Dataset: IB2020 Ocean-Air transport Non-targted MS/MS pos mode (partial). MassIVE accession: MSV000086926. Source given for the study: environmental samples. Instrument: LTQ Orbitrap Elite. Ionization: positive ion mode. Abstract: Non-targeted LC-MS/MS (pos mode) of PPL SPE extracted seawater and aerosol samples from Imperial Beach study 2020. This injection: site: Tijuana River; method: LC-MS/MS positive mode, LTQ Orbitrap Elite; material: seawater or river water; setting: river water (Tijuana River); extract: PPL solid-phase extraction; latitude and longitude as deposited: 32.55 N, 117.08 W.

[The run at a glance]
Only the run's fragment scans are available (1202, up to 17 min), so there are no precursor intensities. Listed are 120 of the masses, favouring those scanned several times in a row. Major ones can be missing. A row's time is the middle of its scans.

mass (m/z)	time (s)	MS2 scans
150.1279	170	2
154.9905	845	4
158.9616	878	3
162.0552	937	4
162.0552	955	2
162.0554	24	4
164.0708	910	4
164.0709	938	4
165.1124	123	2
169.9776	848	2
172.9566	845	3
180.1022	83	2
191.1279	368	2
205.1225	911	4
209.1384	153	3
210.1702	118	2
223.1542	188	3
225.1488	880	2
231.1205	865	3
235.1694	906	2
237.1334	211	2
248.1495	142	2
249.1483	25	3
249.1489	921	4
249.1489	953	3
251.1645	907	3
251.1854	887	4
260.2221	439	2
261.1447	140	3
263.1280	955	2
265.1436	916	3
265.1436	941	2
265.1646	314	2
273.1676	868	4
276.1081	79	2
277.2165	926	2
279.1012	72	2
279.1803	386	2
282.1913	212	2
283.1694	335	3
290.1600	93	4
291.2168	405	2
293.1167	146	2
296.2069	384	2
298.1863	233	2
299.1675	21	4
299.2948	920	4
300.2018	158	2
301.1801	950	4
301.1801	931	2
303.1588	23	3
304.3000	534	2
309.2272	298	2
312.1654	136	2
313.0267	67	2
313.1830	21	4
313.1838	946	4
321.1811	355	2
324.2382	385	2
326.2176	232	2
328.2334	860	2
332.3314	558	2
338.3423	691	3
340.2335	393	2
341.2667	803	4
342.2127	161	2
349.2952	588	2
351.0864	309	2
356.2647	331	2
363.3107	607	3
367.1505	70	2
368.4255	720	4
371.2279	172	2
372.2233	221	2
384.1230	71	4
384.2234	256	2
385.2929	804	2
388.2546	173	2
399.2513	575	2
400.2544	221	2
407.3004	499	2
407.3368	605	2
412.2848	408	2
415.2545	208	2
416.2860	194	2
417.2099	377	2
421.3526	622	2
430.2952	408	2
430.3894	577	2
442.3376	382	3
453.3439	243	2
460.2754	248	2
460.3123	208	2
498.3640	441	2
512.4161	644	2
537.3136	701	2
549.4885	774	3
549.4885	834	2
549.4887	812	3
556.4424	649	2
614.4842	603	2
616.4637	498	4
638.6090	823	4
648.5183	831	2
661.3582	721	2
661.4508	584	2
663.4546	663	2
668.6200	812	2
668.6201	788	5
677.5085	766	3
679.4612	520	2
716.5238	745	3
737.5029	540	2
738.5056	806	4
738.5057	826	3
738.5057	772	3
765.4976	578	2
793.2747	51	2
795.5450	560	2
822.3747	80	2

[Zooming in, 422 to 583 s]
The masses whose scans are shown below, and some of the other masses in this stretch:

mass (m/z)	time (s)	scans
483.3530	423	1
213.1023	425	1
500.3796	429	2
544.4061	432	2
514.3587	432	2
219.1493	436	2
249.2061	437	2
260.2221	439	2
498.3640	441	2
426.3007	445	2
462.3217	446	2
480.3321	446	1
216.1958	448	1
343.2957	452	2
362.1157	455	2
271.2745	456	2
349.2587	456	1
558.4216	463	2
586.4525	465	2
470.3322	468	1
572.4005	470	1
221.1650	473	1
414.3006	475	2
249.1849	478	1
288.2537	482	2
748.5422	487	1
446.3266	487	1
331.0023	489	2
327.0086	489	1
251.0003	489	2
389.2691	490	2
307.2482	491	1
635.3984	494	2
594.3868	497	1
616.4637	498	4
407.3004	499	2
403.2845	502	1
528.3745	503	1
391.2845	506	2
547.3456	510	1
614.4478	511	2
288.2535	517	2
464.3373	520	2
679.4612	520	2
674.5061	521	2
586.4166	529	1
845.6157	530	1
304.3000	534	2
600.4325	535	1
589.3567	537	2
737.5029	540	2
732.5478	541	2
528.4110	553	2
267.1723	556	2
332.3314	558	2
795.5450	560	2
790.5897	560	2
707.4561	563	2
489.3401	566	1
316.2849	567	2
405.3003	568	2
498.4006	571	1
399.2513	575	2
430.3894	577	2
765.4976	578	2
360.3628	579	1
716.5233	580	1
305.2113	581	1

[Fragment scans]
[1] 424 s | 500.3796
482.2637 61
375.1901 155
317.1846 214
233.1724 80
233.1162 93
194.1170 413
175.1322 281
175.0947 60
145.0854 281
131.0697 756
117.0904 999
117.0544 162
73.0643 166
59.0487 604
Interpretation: Ion formula C24H54NO9+; adduct and structure open. Class: Organooxygen compounds.
Annotated peaks: 233.1162 = C14H17O3+; 194.1170 = C11H16NO2+; 175.1322 = C9H19O3+; 145.0854 = C7H13O3+; 131.0697 = C6H11O3+; 117.0904 = C6H13O2+; 117.0544 = C5H9O3+; 73.0643 = C4H9O+; 59.0487 = C3H7O+

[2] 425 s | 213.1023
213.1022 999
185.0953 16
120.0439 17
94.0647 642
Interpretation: 1,3-Diphenylurea, O=C(Nc1ccccc1)Nc1ccccc1; C13H12N2O, [M+H]+. No standard was run. Class: Benzene and substituted derivatives.
Annotated peaks: 213.1022 = C13H13N2O+ precursor; 94.0647 = C6H8N+ (piece *Nc1ccccc1)
Candidates for C13H12N2O [M+H]+, with the chance of each: 1,3-Diphenylurea, O=C(Nc1ccccc1)Nc1ccccc1 (0.97); not listed (0.03)

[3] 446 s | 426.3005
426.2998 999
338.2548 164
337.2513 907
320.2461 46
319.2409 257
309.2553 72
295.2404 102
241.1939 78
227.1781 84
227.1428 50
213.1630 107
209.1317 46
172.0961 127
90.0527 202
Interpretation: Ion formula C27H40NO3+; adduct and structure open. Class: Steroids and steroid derivatives.
Annotated peaks: 426.2998 = C27H40NO3+ precursor; 337.2513 = C24H33O+ (loss of C3H7NO2); 319.2409 = C24H31+; 295.2404 = C22H31+; 241.1939 = C18H25+; 227.1781 = C17H23+; 227.1428 = C16H19O+; 213.1630 = C16H21+; 209.1317 = C16H17+; 172.0961 = C8H14NO3+

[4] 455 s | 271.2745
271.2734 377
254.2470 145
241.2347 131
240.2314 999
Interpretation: C16H35N2O+; most likely C16H34N2O as [M+H]+. No structure assigned.
Annotated peaks: 271.2734 = C16H35N2O+ precursor; 254.2470 = C16H32NO+ (loss of NH3); 240.2314 = C15H30NO+ (loss of CH5N)

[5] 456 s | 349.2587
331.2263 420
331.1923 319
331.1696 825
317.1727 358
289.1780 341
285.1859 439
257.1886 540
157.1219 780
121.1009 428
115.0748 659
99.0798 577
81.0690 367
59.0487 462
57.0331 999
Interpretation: Ion formula C18H37O6+; adduct and structure open.
Annotated peaks: 157.1219 = C9H17O2+; 121.1009 = C9H13+; 115.0748 = C6H11O2+; 99.0798 = C6H11O+; 81.0690 = C6H9+; 59.0487 = C3H7O+; 57.0331 = C3H5O+

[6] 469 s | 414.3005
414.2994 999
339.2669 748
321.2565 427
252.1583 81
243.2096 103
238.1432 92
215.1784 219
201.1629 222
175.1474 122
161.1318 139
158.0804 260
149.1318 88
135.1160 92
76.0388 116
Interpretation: Ion formula C26H40NO3+; adduct and structure open. Class: Steroids and steroid derivatives.
Annotated peaks: 414.2994 = C26H40NO3+ precursor; 339.2669 = C24H35O+ (loss of C2H5NO2); 321.2565 = C24H33+ (loss of C2H7NO3); 252.1583 = C14H22NO3+; 243.2096 = C18H27+; 238.1432 = C13H20NO3+; 215.1784 = C16H23+; 201.1629 = C15H21+; 175.1474 = C13H19+; 161.1318 = C12H17+; 158.0804 = C7H12NO3+; 149.1318 = C11H17+; 135.1160 = C10H15+; 76.0388 = C2H6NO2+

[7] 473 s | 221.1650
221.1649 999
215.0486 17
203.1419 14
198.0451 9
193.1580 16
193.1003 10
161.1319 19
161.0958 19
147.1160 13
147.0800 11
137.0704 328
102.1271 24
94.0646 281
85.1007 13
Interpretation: C13H21N2O+; most likely C13H20N2O as [M+H]+. No structure assigned. Class: Benzene and substituted derivatives.
Annotated peaks: 221.1649 = C13H21N2O+ precursor; 161.1319 = C12H17+ (loss of CH4N2O); 161.0958 = C11H13O+ (loss of C2H8N2); 137.0704 = C7H9N2O+ (loss of C6H12); 102.1271 = C6H16N+; 94.0646 = C6H8N+; 85.1007 = C6H13+

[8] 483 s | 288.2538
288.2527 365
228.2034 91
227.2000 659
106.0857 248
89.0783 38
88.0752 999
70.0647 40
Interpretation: Lauryl diethanolamide, CCCCCCCCCCCC(=O)N(CCO)CCO or a close isomer (C16H33NO3, [M+H]+). Class: Fatty Acyls.
Annotated peaks: 288.2527 = C16H34NO3+ precursor; 227.2000 = C14H27O2+ (loss of C2H7NO); 106.0857 = C4H12NO2+; 88.0752 = C4H10NO+
Candidates for C16H33NO3 [M+H]+, with the chance of each: Lauryl diethanolamide, CCCCCCCCCCCC(=O)N(CCO)CCO (0.15); not listed (0.85)

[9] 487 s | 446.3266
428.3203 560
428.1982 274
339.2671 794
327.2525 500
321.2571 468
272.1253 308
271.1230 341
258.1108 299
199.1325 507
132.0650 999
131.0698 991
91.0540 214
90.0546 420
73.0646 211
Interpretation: Ion formula C27H44NO4+; adduct and structure open. Class: Steroids and steroid derivatives.
Annotated peaks: 339.2671 = C24H35O+; 327.2525 = C19H35O4+; 321.2571 = C24H33+; 199.1325 = C11H19O3+; 132.0650 = C5H10NO3+; 131.0698 = C6H11O3+; 91.0540 = C7H7+; 90.0546 = C3H8NO2+; 73.0646 = C4H9O+

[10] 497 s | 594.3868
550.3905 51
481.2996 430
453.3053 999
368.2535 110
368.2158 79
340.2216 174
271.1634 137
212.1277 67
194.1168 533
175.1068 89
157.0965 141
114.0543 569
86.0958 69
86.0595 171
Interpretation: C30H52N5O7+; most likely C30H51N5O7 as [M+H]+. No structure assigned. Class: Peptidomimetics.
Annotated peaks: 481.2996 = C24H41N4O6+; 453.3053 = C23H41N4O5+; 368.2535 = C19H34N3O4+; 368.2158 = C18H30N3O5+; 340.2216 = C17H30N3O4+; 271.1634 = C13H23N2O4+; 212.1277 = C11H18NO3+; 194.1168 = C11H16NO2+; 175.1068 = C7H15N2O3+; 157.0965 = C7H13N2O2+; 114.0543 = C5H8NO2+; 86.0958 = C5H12N+; 86.0595 = C4H8NO+

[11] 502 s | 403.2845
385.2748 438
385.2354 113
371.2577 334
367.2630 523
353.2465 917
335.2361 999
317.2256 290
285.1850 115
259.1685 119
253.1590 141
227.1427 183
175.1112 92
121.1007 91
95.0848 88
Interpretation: Ion formula C25H39O4+; adduct and structure open. Class: Steroids and steroid derivatives.
Annotated peaks: 353.2465 = C24H33O2+; 335.2361 = C24H31O+; 317.2256 = C24H29+; 259.1685 = C17H23O2+; 227.1427 = C16H19O+; 175.1112 = C12H15O+; 121.1007 = C9H13+; 95.0848 = C7H11+

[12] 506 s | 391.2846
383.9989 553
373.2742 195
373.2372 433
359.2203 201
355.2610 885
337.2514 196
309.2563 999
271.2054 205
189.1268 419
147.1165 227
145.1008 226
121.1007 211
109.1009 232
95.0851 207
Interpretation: Ion formula C24H39O4+; adduct and structure open. Class: Steroids and steroid derivatives.
Annotated peaks: 355.2610 = C24H35O2+ (loss of 2 H2O); 337.2514 = C24H33O+ (loss of 3 H2O); 309.2563 = C23H33+; 271.2054 = C19H27O+; 189.1268 = C13H17O+; 147.1165 = C11H15+; 145.1008 = C11H13+; 121.1007 = C9H13+; 109.1009 = C8H13+; 95.0851 = C7H11+

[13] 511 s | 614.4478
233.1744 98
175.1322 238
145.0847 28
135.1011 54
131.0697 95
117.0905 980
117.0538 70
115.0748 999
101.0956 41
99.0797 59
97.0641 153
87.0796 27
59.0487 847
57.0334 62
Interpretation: C30H64NO11+; most likely C30H60O11 as [M+NH4]+. No structure assigned. Class: Organooxygen compounds.
Annotated peaks: 233.1744 = C12H25O4+; 175.1322 = C9H19O3+; 135.1011 = C6H15O3+; 131.0697 = C6H11O3+; 117.0905 = C6H13O2+; 117.0538 = C5H9O3+; 115.0748 = C6H11O2+; 101.0956 = C6H13O+; 99.0797 = C6H11O+; 97.0641 = C6H9O+; 59.0487 = C3H7O+; 57.0334 = C3H5O+
Candidates for C30H60O11 [M+NH4]+, with the chance of each: CC(O)COC(C)COC(C)COC(C)COC(C)COC(C)COC(C)COC(C)COC(C)COCC1CO1 (in silico) (0.16); CC(CO)OCC(C)OCC(C)OCC(C)OCC(C)OCC(C)OCC(C)OCC(C)OCC(C)OCC1CO1 (in silico) (0.06); not listed (0.78)

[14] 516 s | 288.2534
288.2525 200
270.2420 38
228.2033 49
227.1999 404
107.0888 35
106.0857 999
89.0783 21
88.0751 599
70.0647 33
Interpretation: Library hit: Lauryl diethanolamide; C16H33NO3; [M+H]+; C(CCCCC)CCCCCC(=O)N(CCO)CCO. The spectrum does not place double bonds or branches. Class: Fatty Acyls.
Annotated peaks: 288.2525 = C16H34NO3+ precursor; 270.2420 = C16H32NO2+ (loss of H2O); 227.1999 = C14H27O2+ (loss of C2H7NO); 106.0857 = C4H12NO2+; 88.0751 = C4H10NO+; 70.0647 = C4H8N+

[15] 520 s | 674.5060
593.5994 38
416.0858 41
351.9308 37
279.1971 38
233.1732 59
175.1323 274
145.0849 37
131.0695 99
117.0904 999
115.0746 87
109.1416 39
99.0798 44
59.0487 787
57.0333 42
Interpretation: PPG (11), CC(O)COC(C)COC(C)COC(C)COC(C)COC(C)COC(C)COC(C)COC(C)COC(C)COC(C)CO; C33H68O12, [M+NH4]+. No standard was run. Class: Organooxygen compounds.
Annotated peaks: 233.1732 = C12H25O4+; 175.1323 = C9H19O3+; 131.0695 = C6H11O3+; 117.0904 = C6H13O2+; 115.0746 = C6H11O2+; 99.0798 = C6H11O+; 59.0487 = C3H7O+; 57.0333 = C3H5O+
Candidates for C33H68O12 [M+NH4]+, with the chance of each: PPG (11), CC(O)COC(C)COC(C)COC(C)COC(C)COC(C)COC(C)COC(C)COC(C)COC(C)COC(C)CO (0.91); not listed (0.09)

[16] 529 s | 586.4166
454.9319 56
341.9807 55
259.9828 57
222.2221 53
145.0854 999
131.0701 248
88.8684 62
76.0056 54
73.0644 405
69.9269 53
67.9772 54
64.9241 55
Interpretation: C28H60NO11+; most likely C28H56O11 as [M+NH4]+. No structure assigned.
Annotated peaks: 145.0854 = C7H13O3+; 131.0701 = C6H11O3+; 73.0644 = C4H9O+
Candidates for C28H56O11 [M+NH4]+, with the chance of each: CCCCCCCOCCOCCOCCOCCOCCOCCOCCOCCOCCC(=O)OCC (0.30); not listed (0.70)

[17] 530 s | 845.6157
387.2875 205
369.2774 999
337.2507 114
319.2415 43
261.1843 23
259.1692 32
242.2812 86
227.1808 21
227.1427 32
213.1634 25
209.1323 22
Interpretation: Ion formula C50H85O10+; adduct and structure open. Class: Steroids and steroid derivatives.
Annotated peaks: 387.2875 = C25H39O3+; 369.2774 = C25H37O2+; 337.2507 = C24H33O+; 319.2415 = C24H31+

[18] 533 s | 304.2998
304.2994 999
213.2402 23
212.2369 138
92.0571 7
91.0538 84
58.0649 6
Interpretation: Benzododecinium, CCCCCCCCCCCC[N+](C)(C)Cc1ccccc1 or a close isomer (C21H38N, [M]+). Class: Benzene and substituted derivatives.
Annotated peaks: 304.2994 = C21H38N+ precursor; 212.2369 = C14H30N+ (loss of C7H8); 91.0538 = C7H7+; 58.0649 = C3H8N+

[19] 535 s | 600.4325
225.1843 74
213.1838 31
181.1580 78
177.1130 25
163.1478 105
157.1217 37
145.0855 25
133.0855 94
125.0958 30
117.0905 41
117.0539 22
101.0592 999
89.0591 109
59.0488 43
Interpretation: C29H62NO11+; most likely C29H58O11 as [M+NH4]+. No structure assigned.
Annotated peaks: 225.1843 = C14H25O2+; 181.1580 = C12H21O+; 163.1478 = C12H19+; 133.0855 = C6H13O3+; 117.0905 = C6H13O2+; 101.0592 = C5H9O2+; 89.0591 = C4H9O2+; 59.0488 = C3H7O+
Candidates for C29H58O11 [M+NH4]+, with the chance of each: COC(=O)CCCCCCCCCCCOCCOCCOCCOCCOCCOCCOCCOCCO (in silico) (0.13); not listed (0.87)

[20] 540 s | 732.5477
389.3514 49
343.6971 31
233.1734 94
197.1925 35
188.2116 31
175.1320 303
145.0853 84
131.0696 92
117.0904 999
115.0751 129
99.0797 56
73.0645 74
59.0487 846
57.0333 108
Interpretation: PPG (12), CC(O)COC(C)COC(C)COC(C)COC(C)COC(C)COC(C)COC(C)COC(C)COC(C)COC(C)COC(C)CO; C36H74O13, [M+NH4]+. No standard was run. Class: Organooxygen compounds.
Annotated peaks: 233.1734 = C12H25O4+; 175.1320 = C9H19O3+; 145.0853 = C7H13O3+; 131.0696 = C6H11O3+; 117.0904 = C6H13O2+; 115.0751 = C6H11O2+; 99.0797 = C6H11O+; 73.0645 = C4H9O+; 59.0487 = C3H7O+; 57.0333 = C3H5O+
Candidates for C36H74O13 [M+NH4]+, with the chance of each: PPG (12), CC(O)COC(C)COC(C)COC(C)COC(C)COC(C)COC(C)COC(C)COC(C)COC(C)COC(C)COC(C)CO (0.93); not listed (0.07)

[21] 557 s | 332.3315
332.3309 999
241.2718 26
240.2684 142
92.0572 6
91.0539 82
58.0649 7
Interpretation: Benzyl-dimethyl-tetradecylammonium, CCCCCCCCCCCCCC[N+](C)(C)Cc1ccccc1 or a close isomer (C23H42N, [M]+). Class: Benzene and substituted derivatives.
Annotated peaks: 332.3309 = C23H42N+ precursor; 240.2684 = C16H34N+ (loss of C7H8); 91.0539 = C7H7+; 58.0649 = C3H8N+

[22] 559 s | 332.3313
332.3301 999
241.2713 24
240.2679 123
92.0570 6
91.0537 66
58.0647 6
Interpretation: Ion formula C23H42N+; adduct and structure open. Class: Benzene and substituted derivatives.
Annotated peaks: 332.3301 = C23H42N+ precursor; 240.2679 = C16H34N+ (loss of C7H8); 91.0537 = C7H7+; 58.0647 = C3H8N+

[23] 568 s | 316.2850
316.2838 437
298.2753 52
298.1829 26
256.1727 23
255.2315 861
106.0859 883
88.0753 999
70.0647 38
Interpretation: C18H38NO3+; most likely C18H37NO3 as [M+H]+. No structure assigned. Class: Fatty Acyls.
Annotated peaks: 316.2838 = C18H38NO3+ precursor; 255.2315 = C16H31O2+ (loss of C2H7NO); 106.0859 = C4H12NO2+; 88.0753 = C4H10NO+
Candidates for C18H37NO3 [M+H]+, with the chance of each: N,N-bis(2-hydroxyethyl)tetradecanamide, CCCCCCCCCCCCCC(=O)N(CCO)CCO (0.50); not listed (0.50)

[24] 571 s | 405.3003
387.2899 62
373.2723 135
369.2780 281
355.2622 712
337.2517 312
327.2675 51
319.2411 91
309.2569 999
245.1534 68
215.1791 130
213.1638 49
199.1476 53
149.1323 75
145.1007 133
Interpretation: [M+H]+ of methyl (3alpha)-3-hydroxy-12-oxocholan-24-oate (C25H40O4); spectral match. COC(=O)CCC(C)C1CCC2C3CCC4CC(O)CCC4(C)C3CC(=O)C12C. Class: Lipids and lipid-like molecules / Steroids and steroid derivatives.
Annotated peaks: 373.2723 = C24H37O3+ (loss of CH4O); 369.2780 = C25H37O2+ (loss of 2 H2O); 355.2622 = C24H35O2+; 337.2517 = C24H33O+; 327.2675 = C23H35O+ (loss of C2H6O3); 319.2411 = C24H31+; 309.2569 = C23H33+; 245.1534 = C16H21O2+; 215.1791 = C16H23+; 199.1476 = C15H19+; 149.1323 = C11H17+; 145.1007 = C11H13+

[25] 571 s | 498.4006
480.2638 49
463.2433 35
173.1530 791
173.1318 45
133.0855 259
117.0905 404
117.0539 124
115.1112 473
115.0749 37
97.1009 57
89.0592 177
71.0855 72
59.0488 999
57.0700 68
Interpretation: C25H56NO8+; most likely C25H52O8 as [M+NH4]+. No structure assigned. Class: Organooxygen compounds.
Annotated peaks: 173.1530 = C10H21O2+; 173.1318 = C13H17+; 133.0855 = C6H13O3+; 117.0905 = C6H13O2+; 117.0539 = C5H9O3+; 115.1112 = C7H15O+; 97.1009 = C7H13+; 89.0592 = C4H9O2+; 71.0855 = C5H11+; 59.0488 = C3H7O+; 57.0700 = C4H9+
Candidates for C25H52O8 [M+NH4]+, with the chance of each: CCCCOCC(C)OCC(C)OCC(C)OCC(C)OCC(C)OCC(C)OCC(C)O (0.36); CCCCOC(C)COC(C)COC(C)COC(C)COC(C)COC(C)COC(C)CO (0.07); CCC(C)OCC(C)OCC(C)OCC(C)OCC(C)OCC(C)OCC(C)OCC(C)O (0.05); CC(C)COC(C)COC(C)COC(C)COC(C)COC(C)COC(C)COC(C)CO (0.04); not listed (0.48)

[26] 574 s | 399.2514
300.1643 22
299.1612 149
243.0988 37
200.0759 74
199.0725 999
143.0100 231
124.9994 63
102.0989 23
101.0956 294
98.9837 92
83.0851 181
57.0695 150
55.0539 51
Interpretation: [M+H]+ of Tri(butoxyethyl)phosphate (C18H39O7P); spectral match. CCCCOCCOP(=O)(OCCOCCCC)OCCOCCCC. Class: Organic acids and derivatives / Organic phosphoric acids and derivatives.
Annotated peaks: 299.1612 = C12H28O6P+; 243.0988 = C8H20O6P+; 199.0725 = C6H16O5P+; 143.0100 = C2H8O5P+; 124.9994 = C2H6O4P+; 101.0956 = C6H13O+; 98.9837 = H4O4P+; 83.0851 = C6H11+; 57.0695 = C4H9+

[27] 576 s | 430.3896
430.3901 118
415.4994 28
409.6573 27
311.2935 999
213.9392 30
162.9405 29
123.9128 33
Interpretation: Ion formula C25H52NO4+; adduct and structure open.
Annotated peaks: 430.3901 = C25H52NO4+ precursor; 311.2935 = C20H39O2+

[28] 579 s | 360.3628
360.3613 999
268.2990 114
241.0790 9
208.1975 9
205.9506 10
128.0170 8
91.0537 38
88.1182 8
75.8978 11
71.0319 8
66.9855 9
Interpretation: Tentatively Cetalkonium, CCCCCCCCCCCCCCCC[N+](C)(C)Cc1ccccc1 or a related isomer (C25H46N, [M]+). Class: Benzene and substituted derivatives.
Annotated peaks: 360.3613 = C25H46N+ precursor; 268.2990 = C18H38N+ (loss of C7H8); 91.0537 = C7H7+

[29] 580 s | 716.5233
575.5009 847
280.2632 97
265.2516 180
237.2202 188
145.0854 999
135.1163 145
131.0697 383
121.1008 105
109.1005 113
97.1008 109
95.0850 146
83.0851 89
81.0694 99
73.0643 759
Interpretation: Level 3: PE 34:2 | C39H74NO8P | [M+H]+.
Annotated peaks: 575.5009 = C37H67O4+; 280.2632 = C18H34NO+; 265.2516 = C18H33O+; 237.2202 = C16H29O+; 145.0854 = C7H13O3+; 135.1163 = C10H15+; 131.0697 = C6H11O3+; 121.1008 = C9H13+; 109.1005 = C8H13+; 97.1008 = C7H13+; 95.0850 = C7H11+; 83.0851 = C6H11+; 81.0694 = C6H9+; 73.0643 = C4H9O+

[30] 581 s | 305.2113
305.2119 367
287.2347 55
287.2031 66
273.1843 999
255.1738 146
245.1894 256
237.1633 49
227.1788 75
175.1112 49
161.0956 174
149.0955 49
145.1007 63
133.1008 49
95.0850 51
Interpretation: Ion formula C19H29O3+; adduct and structure open.
Annotated peaks: 305.2119 = C19H29O3+ precursor; 273.1843 = C18H25O2+ (loss of CH4O); 255.1738 = C18H23O+; 245.1894 = C17H25O+ (loss of C2H4O2); 237.1633 = C18H21+; 227.1788 = C17H23+ (loss of C2H6O3); 175.1112 = C12H15O+; 161.0956 = C11H13O+; 149.0955 = C10H13O+; 145.1007 = C11H13+; 133.1008 = C10H13+; 95.0850 = C7H11+

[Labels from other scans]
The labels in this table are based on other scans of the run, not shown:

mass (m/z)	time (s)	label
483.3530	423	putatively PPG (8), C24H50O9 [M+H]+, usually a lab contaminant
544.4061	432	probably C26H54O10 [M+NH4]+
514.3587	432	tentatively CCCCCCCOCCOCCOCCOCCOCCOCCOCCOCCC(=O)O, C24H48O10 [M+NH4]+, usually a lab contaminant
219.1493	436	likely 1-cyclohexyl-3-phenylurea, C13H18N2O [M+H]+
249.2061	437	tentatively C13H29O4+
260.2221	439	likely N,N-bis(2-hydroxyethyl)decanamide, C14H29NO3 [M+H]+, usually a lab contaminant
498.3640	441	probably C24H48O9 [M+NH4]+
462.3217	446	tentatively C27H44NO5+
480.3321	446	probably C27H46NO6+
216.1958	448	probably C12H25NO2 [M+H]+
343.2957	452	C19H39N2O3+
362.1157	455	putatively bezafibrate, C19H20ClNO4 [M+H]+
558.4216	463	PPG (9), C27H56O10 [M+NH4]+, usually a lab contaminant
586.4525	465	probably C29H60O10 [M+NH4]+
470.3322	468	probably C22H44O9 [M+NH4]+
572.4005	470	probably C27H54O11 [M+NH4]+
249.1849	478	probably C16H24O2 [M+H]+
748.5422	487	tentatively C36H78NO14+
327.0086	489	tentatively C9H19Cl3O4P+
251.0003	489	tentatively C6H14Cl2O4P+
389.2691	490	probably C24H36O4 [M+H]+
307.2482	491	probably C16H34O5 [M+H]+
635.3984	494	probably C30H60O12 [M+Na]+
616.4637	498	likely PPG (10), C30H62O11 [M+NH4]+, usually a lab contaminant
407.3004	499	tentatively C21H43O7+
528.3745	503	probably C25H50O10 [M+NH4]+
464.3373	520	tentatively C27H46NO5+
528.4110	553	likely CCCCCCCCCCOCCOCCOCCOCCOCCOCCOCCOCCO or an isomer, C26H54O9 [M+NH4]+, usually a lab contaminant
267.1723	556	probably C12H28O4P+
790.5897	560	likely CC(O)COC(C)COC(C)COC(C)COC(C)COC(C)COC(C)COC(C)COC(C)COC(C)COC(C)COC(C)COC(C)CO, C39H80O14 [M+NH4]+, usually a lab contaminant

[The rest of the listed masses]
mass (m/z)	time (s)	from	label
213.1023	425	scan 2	1,3-Diphenylurea, C13H12N2O [M+H]+, usually a lab contaminant
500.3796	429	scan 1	C24H54NO9+
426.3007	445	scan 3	C27H40NO3+
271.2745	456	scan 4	probably C16H34N2O [M+H]+
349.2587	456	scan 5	C18H37O6+
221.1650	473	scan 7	probably C13H20N2O [M+H]+
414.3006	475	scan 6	C26H40NO3+
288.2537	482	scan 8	Lauryl diethanolamide or an isomer, C16H33NO3 [M+H]+, usually a lab contaminant
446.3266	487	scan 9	C27H44NO4+
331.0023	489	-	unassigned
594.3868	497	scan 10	probably C30H51N5O7 [M+H]+
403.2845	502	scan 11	C25H39O4+
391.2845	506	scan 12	C24H39O4+
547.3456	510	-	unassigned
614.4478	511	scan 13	probably C30H60O11 [M+NH4]+
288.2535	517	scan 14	putatively Lauryl diethanolamide or an isomer, C16H33NO3 [M+H]+, usually a lab contaminant
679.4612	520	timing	probably [M+Na]+ of the molecule that gives 674.5061 (PPG (11)), usually a lab contaminant
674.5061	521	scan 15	PPG (11), C33H68O12 [M+NH4]+, usually a lab contaminant
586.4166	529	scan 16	probably C28H56O11 [M+NH4]+
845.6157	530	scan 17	C50H85O10+
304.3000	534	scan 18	Benzododecinium or an isomer, C21H38N [M]+, usually a lab contaminant
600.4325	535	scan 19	probably C29H58O11 [M+NH4]+
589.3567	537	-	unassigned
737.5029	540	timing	probably [M+Na]+ of the molecule that gives 732.5478 (PPG (12)), usually a lab contaminant
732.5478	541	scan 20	PPG (12), C36H74O13 [M+NH4]+, usually a lab contaminant
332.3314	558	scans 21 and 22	Benzyl-dimethyl-tetradecylammonium or an isomer, C23H42N [M]+, usually a lab contaminant
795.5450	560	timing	probably [M+Na]+ of the molecule that gives 790.5897 (C39H80O14), usually a lab contaminant
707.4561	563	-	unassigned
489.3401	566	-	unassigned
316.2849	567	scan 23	probably C18H37NO3 [M+H]+
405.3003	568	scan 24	putatively methyl (3alpha)-3-hydroxy-12-oxocholan-24-oate, C25H40O4 [M+H]+
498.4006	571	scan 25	probably C25H52O8 [M+NH4]+
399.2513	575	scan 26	putatively Tri(butoxyethyl)phosphate, C18H39O7P [M+H]+, usually a lab contaminant
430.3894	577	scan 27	C25H52NO4+
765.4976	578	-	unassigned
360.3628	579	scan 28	tentatively Cetalkonium or an isomer, C25H46N [M]+, usually a lab contaminant
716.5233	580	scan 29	PE 34:2, C39H74NO8P [M+H]+
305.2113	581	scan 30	C19H29O3+

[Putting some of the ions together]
- At 521 s, 2 masses probably come from one molecule, PPG (11) (C33H68O12), usually a lab contaminant: 674.5061 [M+NH4]+ and 679.4612 [M+Na]+.
- At 541 s, 2 masses probably come from one molecule, PPG (12) (C36H74O13), usually a lab contaminant: 732.5478 [M+NH4]+ and 737.5029 [M+Na]+.
- At 560 s, 2 masses probably come from one molecule, likely CC(O)COC(C)COC(C)COC(C)COC(C)COC(C)COC(C)COC(C)COC(C)COC(C)COC(C)COC(C)COC(C)CO (C39H80O14), usually a lab contaminant: 790.5897 [M+NH4]+ and 795.5450 [M+Na]+.